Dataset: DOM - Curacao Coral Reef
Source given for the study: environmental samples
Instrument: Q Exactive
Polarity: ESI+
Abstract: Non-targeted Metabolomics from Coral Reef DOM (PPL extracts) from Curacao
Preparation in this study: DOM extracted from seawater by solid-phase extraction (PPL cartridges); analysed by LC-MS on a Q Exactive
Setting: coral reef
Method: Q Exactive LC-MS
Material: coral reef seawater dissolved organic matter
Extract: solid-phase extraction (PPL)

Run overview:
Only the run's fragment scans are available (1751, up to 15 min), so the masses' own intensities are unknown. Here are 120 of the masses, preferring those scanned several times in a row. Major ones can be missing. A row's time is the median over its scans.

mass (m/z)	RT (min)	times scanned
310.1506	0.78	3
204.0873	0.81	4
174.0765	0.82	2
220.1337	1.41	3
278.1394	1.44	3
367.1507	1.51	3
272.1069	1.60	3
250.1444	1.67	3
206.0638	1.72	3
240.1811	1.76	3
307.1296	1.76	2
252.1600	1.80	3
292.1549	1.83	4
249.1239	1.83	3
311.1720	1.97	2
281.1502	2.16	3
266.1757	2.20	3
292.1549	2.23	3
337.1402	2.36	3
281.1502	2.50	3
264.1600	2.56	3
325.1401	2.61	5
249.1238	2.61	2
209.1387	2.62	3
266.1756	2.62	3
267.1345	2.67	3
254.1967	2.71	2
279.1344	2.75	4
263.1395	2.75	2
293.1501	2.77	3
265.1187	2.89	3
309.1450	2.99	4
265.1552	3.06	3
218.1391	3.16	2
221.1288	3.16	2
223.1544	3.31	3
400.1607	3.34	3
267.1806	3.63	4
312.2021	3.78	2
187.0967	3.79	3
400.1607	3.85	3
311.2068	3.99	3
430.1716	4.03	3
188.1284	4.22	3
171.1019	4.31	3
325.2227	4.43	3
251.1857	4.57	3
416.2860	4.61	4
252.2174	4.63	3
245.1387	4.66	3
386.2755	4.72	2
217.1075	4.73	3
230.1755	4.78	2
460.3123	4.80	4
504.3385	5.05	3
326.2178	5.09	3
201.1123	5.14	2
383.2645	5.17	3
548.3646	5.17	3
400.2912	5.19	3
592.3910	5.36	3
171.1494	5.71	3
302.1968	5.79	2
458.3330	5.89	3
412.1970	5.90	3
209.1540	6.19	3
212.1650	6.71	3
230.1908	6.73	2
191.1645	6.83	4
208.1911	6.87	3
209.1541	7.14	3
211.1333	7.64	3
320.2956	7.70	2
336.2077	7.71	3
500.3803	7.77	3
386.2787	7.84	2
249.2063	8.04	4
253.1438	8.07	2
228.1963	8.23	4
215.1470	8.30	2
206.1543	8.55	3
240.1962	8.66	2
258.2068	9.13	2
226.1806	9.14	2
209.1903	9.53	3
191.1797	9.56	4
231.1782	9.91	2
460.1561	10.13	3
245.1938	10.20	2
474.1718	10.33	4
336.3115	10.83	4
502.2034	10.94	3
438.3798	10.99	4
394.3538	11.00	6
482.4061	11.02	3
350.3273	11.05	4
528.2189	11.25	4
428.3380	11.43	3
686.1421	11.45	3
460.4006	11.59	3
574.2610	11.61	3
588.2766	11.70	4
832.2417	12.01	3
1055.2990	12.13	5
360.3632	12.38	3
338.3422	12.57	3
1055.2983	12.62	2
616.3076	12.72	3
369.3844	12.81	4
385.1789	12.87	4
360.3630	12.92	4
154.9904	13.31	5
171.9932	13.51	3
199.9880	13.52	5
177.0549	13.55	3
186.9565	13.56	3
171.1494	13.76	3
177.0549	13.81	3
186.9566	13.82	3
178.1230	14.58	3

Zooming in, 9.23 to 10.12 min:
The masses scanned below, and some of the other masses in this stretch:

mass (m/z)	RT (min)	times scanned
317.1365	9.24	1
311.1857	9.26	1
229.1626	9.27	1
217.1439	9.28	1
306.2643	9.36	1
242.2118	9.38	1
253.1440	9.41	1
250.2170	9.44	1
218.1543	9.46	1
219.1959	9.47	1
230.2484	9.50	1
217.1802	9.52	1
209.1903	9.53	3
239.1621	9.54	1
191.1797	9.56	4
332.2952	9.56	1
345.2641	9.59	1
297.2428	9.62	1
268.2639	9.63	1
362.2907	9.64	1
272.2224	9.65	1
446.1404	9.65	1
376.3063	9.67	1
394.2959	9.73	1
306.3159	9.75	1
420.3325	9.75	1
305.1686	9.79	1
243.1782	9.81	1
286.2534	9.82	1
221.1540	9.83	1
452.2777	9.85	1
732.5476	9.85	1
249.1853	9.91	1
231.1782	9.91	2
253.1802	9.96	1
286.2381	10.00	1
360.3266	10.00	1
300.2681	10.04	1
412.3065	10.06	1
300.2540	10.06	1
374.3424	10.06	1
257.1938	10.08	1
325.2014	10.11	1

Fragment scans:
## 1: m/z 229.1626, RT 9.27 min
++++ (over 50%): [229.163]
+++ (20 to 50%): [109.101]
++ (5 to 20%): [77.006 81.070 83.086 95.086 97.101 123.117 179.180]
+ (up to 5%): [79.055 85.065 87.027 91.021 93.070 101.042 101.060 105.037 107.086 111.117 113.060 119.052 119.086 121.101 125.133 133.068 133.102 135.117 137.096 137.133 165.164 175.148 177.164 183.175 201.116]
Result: C13H25OS+; most likely C13H24OS as [M+H]+. No structure assigned. Estimated probability 0.90.

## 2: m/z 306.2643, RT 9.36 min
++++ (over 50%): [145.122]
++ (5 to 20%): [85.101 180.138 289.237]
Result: Ion formula probably C16H36NO4+. Estimated probability 0.78.

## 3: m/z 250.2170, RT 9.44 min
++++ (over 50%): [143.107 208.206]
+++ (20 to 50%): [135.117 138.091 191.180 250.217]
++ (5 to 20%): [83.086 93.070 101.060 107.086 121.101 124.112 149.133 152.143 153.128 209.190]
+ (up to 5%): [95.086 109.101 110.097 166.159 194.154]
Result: The ion is C16H28NO+. Estimated probability 0.99.

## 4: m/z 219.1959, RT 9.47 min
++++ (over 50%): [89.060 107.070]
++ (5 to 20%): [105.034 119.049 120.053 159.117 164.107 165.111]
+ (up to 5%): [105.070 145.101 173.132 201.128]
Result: C12H27O3+; most likely C12H26O3 as [M+H]+. No structure assigned. Estimated probability 0.93.

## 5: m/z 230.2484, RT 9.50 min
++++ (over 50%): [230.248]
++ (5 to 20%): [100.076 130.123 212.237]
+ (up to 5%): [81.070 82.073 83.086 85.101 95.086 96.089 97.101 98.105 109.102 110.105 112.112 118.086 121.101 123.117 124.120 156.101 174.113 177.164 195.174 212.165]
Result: The ion is C14H32NO+. Estimated probability 0.99.

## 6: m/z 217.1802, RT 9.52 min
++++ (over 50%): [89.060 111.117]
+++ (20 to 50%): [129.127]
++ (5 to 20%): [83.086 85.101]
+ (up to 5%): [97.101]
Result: C12H25O3+; most likely C12H24O3 as [M+H]+. No structure assigned. Estimated probability 0.97.

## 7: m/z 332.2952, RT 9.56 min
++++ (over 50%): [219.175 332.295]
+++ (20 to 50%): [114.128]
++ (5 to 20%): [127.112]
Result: The ion is C22H38NO+. Estimated probability 1.00.

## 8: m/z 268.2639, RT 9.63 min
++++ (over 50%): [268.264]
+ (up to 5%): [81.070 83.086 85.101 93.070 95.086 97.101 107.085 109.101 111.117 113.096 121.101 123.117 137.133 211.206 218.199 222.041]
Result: The ion is C17H34NO+. Estimated probability 1.00.

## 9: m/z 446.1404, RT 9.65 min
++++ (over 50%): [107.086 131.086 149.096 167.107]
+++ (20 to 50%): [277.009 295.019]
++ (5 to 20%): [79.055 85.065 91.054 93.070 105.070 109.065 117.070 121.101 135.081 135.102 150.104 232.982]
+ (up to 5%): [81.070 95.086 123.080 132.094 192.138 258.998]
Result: Low-mass fragments fit 167.107 C10H15O2+, 149.096 C10H13O+, 131.086 C10H11+, 121.101 C9H13+, 107.086 C8H11+.

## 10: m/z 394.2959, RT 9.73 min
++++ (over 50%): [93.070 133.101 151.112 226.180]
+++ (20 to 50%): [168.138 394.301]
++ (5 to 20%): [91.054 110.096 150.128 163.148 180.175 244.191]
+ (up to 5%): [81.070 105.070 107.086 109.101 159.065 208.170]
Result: The ion is C23H40NO4+. Estimated probability 0.97.

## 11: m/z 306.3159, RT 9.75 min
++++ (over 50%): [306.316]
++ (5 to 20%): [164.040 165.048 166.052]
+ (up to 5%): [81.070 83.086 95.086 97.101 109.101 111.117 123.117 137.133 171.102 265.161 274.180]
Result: Low-mass fragments fit 137.133 C10H17+, 123.117 C9H15+, 109.101 C8H13+, 95.086 C7H11+, 81.070 C6H9+.

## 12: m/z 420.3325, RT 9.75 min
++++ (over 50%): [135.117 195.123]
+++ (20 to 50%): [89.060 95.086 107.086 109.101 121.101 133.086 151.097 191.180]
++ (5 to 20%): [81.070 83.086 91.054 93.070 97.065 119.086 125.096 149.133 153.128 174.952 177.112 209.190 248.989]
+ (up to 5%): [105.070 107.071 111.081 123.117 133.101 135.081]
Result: C22H46NO6+; most likely C22H42O6 as [M+NH4]+. No structure assigned. Estimated probability 0.90.

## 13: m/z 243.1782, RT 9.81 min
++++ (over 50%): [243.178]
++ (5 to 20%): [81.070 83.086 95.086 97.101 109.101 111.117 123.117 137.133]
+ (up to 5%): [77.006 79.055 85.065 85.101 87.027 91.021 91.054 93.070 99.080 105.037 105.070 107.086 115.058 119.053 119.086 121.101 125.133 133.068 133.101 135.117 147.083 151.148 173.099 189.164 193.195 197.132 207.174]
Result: The ion is C14H27OS+. Estimated probability 0.90.

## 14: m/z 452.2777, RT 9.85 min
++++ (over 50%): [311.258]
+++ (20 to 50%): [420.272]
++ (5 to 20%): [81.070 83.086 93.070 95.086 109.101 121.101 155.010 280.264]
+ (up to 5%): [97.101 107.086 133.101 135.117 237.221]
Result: [M+H]+ of LPE 16:1, C21H42NO7P (rule-based lipid annotation). The chain is known only by its carbons and double bonds.

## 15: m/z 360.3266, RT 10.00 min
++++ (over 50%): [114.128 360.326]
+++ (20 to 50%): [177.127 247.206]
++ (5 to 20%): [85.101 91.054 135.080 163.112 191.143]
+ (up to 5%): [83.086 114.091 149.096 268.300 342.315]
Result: C24H42NO+; most likely C24H41NO as [M+H]+. No structure assigned. Estimated probability 0.73.

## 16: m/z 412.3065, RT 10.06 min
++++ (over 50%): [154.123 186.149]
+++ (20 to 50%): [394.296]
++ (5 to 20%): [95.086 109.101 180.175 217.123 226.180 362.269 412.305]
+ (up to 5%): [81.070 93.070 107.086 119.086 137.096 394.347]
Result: C23H42NO5+; most likely C23H41NO5 as [M+H]+. No structure assigned. Estimated probability 0.94.

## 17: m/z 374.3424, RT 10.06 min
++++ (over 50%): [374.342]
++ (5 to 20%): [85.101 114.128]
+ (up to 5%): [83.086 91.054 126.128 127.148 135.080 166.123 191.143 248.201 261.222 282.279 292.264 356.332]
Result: C25H44NO+; most likely C25H43NO as [M+H]+. No structure assigned. Estimated probability 0.94.

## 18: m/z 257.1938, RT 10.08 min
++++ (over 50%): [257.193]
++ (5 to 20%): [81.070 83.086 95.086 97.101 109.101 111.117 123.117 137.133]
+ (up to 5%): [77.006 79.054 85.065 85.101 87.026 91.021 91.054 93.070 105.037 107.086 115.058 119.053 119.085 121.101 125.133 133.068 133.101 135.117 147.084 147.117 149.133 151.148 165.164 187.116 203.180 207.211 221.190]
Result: The ion is C15H29OS+. Estimated probability 0.95.

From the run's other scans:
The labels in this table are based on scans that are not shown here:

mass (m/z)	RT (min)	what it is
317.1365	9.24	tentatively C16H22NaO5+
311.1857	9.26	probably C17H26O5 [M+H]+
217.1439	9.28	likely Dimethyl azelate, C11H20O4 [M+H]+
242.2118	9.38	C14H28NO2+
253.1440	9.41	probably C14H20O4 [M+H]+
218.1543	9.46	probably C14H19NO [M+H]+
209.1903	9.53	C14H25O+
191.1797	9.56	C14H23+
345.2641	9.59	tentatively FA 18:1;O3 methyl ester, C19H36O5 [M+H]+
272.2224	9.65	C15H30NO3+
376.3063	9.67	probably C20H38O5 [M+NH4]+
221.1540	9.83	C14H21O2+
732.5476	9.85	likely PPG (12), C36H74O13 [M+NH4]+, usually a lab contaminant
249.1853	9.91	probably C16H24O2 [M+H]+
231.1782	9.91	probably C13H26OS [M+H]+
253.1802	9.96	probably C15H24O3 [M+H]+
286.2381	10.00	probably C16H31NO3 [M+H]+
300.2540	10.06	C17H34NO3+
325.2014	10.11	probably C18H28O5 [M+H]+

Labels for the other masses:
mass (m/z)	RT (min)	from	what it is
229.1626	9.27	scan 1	probably C13H24OS [M+H]+
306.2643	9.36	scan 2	tentatively C16H36NO4+
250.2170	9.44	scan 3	C16H28NO+
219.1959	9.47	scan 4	probably C12H26O3 [M+H]+
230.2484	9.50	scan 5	C14H32NO+
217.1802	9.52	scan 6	probably C12H24O3 [M+H]+
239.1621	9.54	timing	probably [M+Na]+ of the molecule that gives 217.1802 (C12H24O3)
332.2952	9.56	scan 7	C22H38NO+
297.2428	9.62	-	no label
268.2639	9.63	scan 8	C17H34NO+
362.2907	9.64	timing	probably [M+NH4]+ of the molecule that gives 345.2641 (tentatively FA 18:1;O3 methyl ester)
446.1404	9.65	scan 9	no label
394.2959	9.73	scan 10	C23H40NO4+
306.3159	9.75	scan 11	no label
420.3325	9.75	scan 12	probably C22H42O6 [M+NH4]+
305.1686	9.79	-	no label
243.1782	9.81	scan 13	C14H27OS+
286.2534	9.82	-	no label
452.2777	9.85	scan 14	LPE 16:1, C21H42NO7P [M+H]+
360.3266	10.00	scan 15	probably C24H41NO [M+H]+
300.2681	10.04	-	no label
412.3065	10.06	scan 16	probably C23H41NO5 [M+H]+
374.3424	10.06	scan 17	probably C25H43NO [M+H]+
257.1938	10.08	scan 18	C15H29OS+

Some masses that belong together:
- At 9.52 min, 2 masses probably come from one molecule, C12H24O3: 217.1802 [M+H]+ and 239.1621 [M+Na]+.
- At 9.59 min, 2 masses probably come from one molecule, tentatively FA 18:1;O3 methyl ester (C19H36O5): 345.2641 [M+H]+ and 362.2907 [M+NH4]+.